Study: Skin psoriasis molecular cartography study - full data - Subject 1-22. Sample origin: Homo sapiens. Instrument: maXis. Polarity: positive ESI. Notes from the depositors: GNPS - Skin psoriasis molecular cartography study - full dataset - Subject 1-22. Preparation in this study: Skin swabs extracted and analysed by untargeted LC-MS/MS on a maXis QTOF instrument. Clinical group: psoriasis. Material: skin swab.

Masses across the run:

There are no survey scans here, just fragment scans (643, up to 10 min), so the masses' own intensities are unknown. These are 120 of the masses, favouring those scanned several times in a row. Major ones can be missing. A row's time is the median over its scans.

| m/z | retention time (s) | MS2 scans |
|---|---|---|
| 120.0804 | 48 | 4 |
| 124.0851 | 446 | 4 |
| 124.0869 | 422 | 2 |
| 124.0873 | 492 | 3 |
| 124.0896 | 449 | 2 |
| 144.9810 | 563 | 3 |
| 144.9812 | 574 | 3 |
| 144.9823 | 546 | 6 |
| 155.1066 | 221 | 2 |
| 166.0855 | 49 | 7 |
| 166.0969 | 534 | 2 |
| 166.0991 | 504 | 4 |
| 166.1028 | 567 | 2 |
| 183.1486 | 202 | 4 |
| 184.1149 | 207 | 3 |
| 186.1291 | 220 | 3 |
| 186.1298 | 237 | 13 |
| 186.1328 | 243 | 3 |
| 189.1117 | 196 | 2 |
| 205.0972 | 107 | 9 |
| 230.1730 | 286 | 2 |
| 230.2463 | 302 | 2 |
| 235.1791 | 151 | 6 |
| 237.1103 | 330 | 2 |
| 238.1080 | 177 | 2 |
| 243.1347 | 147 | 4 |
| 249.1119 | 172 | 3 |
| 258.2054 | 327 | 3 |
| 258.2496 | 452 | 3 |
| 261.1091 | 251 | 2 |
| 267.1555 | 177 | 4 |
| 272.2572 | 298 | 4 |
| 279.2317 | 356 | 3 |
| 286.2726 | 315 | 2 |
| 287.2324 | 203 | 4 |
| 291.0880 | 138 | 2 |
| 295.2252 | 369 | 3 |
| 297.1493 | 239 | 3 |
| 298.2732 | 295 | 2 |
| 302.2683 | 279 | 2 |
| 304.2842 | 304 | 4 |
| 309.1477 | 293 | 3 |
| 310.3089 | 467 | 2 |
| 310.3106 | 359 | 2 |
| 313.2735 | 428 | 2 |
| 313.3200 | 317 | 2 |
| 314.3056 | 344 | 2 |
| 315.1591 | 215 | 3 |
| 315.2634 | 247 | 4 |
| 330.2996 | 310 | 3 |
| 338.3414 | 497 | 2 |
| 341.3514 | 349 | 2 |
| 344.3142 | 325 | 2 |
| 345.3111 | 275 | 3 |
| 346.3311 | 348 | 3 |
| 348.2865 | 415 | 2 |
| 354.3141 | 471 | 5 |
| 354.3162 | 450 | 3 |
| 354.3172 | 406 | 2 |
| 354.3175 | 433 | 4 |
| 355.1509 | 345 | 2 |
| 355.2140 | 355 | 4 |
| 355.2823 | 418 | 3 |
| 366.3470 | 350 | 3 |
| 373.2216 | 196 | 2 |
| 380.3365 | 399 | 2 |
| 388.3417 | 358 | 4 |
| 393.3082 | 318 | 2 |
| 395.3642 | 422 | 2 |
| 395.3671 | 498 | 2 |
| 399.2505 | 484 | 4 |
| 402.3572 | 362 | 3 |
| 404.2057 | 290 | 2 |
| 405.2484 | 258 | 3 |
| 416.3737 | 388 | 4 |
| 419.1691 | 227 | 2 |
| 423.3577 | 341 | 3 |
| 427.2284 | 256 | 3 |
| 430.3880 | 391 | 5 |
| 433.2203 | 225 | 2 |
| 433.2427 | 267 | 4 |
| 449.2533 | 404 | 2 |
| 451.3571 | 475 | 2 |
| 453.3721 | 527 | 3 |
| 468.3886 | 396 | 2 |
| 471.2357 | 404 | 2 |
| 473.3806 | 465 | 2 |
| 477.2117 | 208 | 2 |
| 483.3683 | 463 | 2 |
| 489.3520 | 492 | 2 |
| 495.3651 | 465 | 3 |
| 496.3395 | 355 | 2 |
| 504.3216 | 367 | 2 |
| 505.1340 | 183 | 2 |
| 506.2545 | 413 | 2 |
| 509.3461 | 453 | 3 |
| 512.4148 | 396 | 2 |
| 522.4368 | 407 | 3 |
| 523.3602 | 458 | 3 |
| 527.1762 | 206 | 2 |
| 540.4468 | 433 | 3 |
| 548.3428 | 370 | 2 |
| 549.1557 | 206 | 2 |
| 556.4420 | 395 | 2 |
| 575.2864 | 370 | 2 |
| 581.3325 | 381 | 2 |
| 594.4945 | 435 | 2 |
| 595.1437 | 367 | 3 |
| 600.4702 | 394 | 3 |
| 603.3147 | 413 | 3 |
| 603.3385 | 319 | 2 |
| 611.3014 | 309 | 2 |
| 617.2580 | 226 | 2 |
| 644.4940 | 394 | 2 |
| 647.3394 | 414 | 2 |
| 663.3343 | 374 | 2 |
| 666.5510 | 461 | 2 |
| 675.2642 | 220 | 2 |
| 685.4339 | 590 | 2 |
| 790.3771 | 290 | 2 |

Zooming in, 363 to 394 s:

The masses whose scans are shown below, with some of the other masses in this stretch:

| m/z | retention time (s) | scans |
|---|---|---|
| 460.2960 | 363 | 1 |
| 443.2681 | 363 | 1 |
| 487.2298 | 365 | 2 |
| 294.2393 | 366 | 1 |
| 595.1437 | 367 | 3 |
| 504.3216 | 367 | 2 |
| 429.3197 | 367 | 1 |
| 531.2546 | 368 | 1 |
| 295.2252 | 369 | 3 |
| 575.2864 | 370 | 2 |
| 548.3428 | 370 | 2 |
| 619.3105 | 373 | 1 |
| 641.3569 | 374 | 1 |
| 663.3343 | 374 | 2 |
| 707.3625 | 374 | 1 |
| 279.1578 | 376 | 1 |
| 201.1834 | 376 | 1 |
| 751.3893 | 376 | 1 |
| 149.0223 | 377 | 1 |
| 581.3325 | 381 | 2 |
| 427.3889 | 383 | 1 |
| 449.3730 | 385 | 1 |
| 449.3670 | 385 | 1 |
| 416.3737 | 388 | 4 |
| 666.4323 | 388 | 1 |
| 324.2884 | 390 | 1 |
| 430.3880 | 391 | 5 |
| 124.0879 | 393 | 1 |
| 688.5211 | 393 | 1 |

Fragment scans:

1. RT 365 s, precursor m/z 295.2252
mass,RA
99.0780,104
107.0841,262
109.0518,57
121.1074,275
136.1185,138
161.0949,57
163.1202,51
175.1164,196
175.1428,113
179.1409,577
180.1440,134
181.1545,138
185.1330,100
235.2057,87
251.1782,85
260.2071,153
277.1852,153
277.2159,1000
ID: Ion C18H31O3+, likely [M+H]+ of C18H30O3; structure open.

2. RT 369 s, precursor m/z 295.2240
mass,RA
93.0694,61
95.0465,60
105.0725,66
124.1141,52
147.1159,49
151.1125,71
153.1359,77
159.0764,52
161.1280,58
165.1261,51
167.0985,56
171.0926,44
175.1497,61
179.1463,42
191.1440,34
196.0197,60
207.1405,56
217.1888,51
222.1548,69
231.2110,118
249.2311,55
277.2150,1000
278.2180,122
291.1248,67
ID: Ion C18H31O3+, likely [M+H]+ of C18H30O3; structure open. This scan alone may not settle the call. (p = 0.83).
Annotated peaks:
  277.2150: C18H29O2+ (H2O lost)
  231.2110: C17H27+ (CH2O2 + H2O lost)
  165.1261: C11H17O+ (C7H14O2 lost)
  151.1125: C10H15O+ (C8H16O2 lost)
  147.1159: C11H15+ (C7H16O3 lost)
  93.0694: C7H9+

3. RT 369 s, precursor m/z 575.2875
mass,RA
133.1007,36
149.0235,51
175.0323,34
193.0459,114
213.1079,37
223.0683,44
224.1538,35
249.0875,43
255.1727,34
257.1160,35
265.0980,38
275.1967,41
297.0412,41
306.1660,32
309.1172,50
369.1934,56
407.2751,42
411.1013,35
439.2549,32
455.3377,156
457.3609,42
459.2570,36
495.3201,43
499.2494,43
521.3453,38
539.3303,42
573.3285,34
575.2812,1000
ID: Losses from the precursor: HPO3 to 495.3201. Fragments with one fitting formula: 133.1007 C10H13+. No confident formula. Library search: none.

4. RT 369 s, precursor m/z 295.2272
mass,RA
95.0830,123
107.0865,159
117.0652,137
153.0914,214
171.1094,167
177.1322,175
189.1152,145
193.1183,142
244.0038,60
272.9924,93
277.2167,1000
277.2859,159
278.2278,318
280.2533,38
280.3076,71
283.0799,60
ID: Ion formula C18H31O3+; adduct and structure open. (p = 0.97).
Annotated peaks:
  277.2167: C18H29O2+ (H2O lost)
  153.0914: C9H13O2+ (C9H18O lost)
  107.0865: C8H11+ (C10H20O3 lost)

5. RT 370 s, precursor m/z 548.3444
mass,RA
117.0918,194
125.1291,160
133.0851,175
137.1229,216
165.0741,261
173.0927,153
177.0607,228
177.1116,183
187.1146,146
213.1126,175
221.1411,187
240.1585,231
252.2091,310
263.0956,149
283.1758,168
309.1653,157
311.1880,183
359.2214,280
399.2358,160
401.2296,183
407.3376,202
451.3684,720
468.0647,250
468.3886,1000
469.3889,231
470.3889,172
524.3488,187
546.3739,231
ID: Best ion formula, uncertain: C24H54NO10S+. This scan alone may not settle the call.

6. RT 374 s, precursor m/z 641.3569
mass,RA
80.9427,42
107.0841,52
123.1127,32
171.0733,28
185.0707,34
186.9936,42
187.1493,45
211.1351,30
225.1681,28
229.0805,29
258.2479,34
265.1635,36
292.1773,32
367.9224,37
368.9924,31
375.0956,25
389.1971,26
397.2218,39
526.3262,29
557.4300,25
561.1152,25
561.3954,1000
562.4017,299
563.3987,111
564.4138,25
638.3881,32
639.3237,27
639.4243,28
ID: Best ion formula, uncertain: C28H58NaO12S+. This ion alone may not settle the call. (p = 0.65).
Annotated peaks:
  561.3954: C28H58NaO9+ (SO3 lost)
  187.1493: C14H19+

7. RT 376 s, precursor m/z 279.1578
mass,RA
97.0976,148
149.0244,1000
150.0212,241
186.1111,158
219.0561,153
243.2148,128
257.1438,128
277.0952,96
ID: Ion C16H23O4+, likely [M+H]+ of C16H22O4; structure open. (p = 0.88). Class: Benzene and substituted derivatives. This scan alone may not settle the call.
Possible structures for C16H22O4 [M+H]+ (probability):
  20% Dibutyl phthalate, CCCCOC(=O)c1ccccc1C(=O)OCCCC
  3% Octyl hydrogen phthalate, CCCCCCCCOC(=O)c1ccccc1C(=O)O
  77% not listed
Annotated peaks:
  149.0244: C8H5O3+ (C8H18O lost)

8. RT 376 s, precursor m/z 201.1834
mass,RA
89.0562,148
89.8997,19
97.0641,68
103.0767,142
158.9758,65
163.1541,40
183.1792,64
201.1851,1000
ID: Ion formula C12H25O2+; adduct and structure open. This scan alone may not settle the call.

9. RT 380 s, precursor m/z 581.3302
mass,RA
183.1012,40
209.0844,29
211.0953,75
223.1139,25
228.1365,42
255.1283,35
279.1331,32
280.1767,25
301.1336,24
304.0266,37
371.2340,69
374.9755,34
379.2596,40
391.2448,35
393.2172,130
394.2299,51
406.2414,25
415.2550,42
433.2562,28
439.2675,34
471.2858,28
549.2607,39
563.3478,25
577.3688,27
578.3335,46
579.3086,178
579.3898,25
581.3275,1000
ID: Best ion formula, uncertain: C29H50NaO10+. This ion alone may not settle the call.

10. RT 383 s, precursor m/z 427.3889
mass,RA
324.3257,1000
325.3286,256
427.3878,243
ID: [M+H]+ of C25H50N2O3; a weak lead is carboxymethyl-dimethyl-[3-(octadecanoylamino)propyl]azanium, CCCCCCCCCCCCCCCCCC(=O)NCCC[N+](C)(C)CC(=O)[O-] or something close to it. (p = 0.60).
Annotated peaks:
  427.3878: C25H51N2O3+ precursor
  324.3257: C21H42NO+ (C4H9NO2 lost)

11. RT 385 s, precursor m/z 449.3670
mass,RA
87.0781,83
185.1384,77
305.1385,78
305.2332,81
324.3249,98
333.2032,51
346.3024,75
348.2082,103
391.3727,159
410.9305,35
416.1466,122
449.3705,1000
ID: Best ion formula, uncertain: C25H50N2NaO3+. This ion alone may not settle the call.

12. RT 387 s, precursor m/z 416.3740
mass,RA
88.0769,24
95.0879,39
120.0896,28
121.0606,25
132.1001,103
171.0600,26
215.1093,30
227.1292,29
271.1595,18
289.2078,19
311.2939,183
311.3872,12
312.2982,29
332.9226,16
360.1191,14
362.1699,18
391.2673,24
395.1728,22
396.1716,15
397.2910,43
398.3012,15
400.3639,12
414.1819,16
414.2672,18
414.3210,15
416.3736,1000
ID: Best ion formula, uncertain: C24H50NO4+.

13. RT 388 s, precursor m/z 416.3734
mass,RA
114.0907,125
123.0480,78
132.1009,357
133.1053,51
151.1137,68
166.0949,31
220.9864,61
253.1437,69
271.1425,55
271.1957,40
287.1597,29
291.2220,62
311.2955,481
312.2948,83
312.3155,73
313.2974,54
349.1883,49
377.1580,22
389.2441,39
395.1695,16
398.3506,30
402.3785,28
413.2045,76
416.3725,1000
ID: Best ion formula, uncertain: C24H50NO4+. (p = 0.81). Class: Fatty Acyls.
Possible structures for C24H49NO4 [M+H]+ (probability):
  17% CCCCCCCCCCCCCCCCCC(=O)OCCN(CCO)CCO
  3% 2-[2,2-dihydroxyethyl(ethyl)amino]ethyl octadecanoate, CCCCCCCCCCCCCCCCCC(=O)OCCN(CC)CC(O)O
  80% not listed
Annotated peaks:
  416.3725: C24H50NO4+ precursor
  311.2955: C20H39O2+ (C4H11NO2 lost)
  132.1009: C6H14NO2+
  114.0907: C6H12NO+

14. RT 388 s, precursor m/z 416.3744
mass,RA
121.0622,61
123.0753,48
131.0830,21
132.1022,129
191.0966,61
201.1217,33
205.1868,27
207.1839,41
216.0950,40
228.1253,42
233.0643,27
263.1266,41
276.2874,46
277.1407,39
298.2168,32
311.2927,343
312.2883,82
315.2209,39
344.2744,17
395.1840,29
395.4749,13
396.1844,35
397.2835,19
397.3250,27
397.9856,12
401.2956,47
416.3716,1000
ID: Best ion formula, uncertain: C24H50NO4+. (p = 0.58). Class: Fatty Acyls.
Possible structures for C24H49NO4 [M+H]+ (probability):
  14% CCCCCCCCCCCCCCCCCC(=O)OCCN(CCO)CCO
  86% not listed
Annotated peaks:
  416.3716: C24H50NO4+ precursor
  312.2883: C19H38NO2+ (C5H12O2 lost)
  311.2927: C20H39O2+ (C4H11NO2 lost)
  132.1022: C6H14NO2+

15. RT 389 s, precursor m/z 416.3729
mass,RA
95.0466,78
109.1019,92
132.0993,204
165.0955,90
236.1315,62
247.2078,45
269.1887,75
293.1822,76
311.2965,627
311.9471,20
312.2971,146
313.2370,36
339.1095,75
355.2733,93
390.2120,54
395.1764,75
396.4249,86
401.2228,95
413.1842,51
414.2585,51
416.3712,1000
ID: Best ion formula, uncertain: C24H50NO4+.

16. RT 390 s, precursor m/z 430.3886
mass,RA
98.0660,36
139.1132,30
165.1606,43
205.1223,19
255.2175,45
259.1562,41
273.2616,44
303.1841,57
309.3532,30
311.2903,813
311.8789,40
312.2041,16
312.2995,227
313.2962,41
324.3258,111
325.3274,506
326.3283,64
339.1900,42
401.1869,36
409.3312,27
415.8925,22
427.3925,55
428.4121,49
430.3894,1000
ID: Best ion formula, uncertain: C25H52NO4+. This scan alone may not settle the call.

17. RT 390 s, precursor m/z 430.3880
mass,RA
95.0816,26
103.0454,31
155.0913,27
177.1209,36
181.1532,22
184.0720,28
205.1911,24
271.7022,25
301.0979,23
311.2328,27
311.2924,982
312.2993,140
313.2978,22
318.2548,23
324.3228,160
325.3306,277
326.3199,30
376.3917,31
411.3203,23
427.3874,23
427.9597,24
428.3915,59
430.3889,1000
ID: Best ion formula, uncertain: C25H52NO4+. This scan alone may not settle the call. (p = 0.82).
Annotated peaks:
  430.3889: C25H52NO4+ precursor
  311.2924: C20H39O2+ (C5H13NO2 lost)

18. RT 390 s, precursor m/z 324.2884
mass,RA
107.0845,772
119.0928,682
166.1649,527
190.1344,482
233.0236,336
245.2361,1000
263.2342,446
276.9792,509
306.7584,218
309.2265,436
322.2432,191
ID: Tentative formulas, best first: C20H38NO2+ 0.21. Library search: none.

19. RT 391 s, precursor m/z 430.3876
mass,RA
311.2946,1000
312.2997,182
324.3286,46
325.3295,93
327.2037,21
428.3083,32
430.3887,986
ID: Best ion formula, uncertain: C25H52NO4+. This scan alone may not settle the call. (p = 0.79).
Annotated peaks:
  430.3887: C25H52NO4+ precursor
  311.2946: C20H39O2+ (C5H13NO2 lost)

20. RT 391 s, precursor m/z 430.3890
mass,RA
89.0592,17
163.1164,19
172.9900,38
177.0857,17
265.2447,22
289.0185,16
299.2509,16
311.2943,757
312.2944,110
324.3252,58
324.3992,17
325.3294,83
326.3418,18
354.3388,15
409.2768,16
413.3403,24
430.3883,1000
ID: Best ion formula, uncertain: C25H52NO4+. This scan alone may not settle the call. (p = 0.82).
Annotated peaks:
  430.3883: C25H52NO4+ precursor
  324.3252: C21H42NO+ (C4H10O3 lost)
  311.2943: C20H39O2+ (C5H13NO2 lost)

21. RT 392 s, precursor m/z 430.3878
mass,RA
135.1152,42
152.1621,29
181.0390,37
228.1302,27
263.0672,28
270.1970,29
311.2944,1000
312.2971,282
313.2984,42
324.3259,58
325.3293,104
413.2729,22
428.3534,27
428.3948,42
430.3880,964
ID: Best ion formula, uncertain: C25H52NO4+. This scan alone may not settle the call. (p = 0.82).
Annotated peaks:
  430.3880: C25H52NO4+ precursor
  324.3259: C21H42NO+ (C4H10O3 lost)
  311.2944: C20H39O2+ (C5H13NO2 lost)

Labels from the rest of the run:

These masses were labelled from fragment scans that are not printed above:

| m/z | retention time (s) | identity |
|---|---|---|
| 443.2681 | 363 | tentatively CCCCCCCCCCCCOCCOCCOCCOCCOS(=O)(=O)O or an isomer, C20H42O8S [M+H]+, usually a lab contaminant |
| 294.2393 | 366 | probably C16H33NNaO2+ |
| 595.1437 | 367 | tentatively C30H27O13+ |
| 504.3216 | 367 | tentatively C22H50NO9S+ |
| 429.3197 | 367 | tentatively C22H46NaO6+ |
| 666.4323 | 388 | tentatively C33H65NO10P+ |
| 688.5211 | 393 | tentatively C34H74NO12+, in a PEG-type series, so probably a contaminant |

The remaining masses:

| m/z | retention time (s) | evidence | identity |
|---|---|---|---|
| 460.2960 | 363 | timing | probably [M+NH4]+ of the molecule that gives 443.2681 (tentatively CCCCCCCCCCCCOCCOCCOCCOCCOS(=O)(=O)O or an isomer), usually a lab contaminant |
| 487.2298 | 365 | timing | probably [M+2Na-H]+ of the molecule that gives 443.2681 (tentatively CCCCCCCCCCCCOCCOCCOCCOCCOS(=O)(=O)O or an isomer), usually a lab contaminant |
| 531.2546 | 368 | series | likely an ethoxylated polymer, in a series 44.026 Da apart in neutral mass |
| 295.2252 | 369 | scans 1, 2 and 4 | probably C18H30O3 [M+H]+ |
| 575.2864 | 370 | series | likely an ethoxylated polymer, in a series 44.026 Da apart in neutral mass |
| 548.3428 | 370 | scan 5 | tentatively C24H54NO10S+ |
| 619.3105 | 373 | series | likely an ethoxylated polymer, in a series 44.026 Da apart in neutral mass |
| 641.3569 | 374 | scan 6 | tentatively C28H58NaO12S+ |
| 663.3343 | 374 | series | likely an ethoxylated polymer, in a series 44.026 Da apart in neutral mass |
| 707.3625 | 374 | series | likely an ethoxylated polymer, in a series 44.026 Da apart in neutral mass |
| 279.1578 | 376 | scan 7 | probably C16H22O4 [M+H]+ |
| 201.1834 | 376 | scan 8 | probably C12H25O2+ |
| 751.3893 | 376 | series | likely an ethoxylated polymer, in a series 44.026 Da apart in neutral mass |
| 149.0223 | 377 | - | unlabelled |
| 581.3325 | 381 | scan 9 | tentatively C29H50NaO10+ |
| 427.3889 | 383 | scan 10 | tentatively carboxymethyl-dimethyl-[3-(octadecanoylamino)propyl]azanium or an isomer, C25H50N2O3 [M+H]+, usually a lab contaminant |
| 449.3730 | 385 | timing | probably [M+Na]+ of the molecule that gives 427.3889 (C25H50N2O3), usually a lab contaminant |
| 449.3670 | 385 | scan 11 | tentatively C25H50N2NaO3+ |
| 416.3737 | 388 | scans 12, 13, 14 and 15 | tentatively C24H50NO4+ |
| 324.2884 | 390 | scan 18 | unlabelled |
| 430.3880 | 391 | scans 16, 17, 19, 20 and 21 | tentatively C25H52NO4+ |
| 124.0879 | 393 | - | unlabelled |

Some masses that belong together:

- At 363 s, 3 masses probably come from one molecule, tentatively CCCCCCCCCCCCOCCOCCOCCOCCOS(=O)(=O)O or an isomer (C20H42O8S), usually a lab contaminant: 443.2681 [M+H]+, 460.2960 [M+NH4]+ and 487.2298 [M+2Na-H]+.
- At 383 s, 2 masses probably come from one molecule, tentatively carboxymethyl-dimethyl-[3-(octadecanoylamino)propyl]azanium or an isomer (C25H50N2O3), usually a lab contaminant: 427.3889 [M+H]+ and 449.3730 [M+Na]+.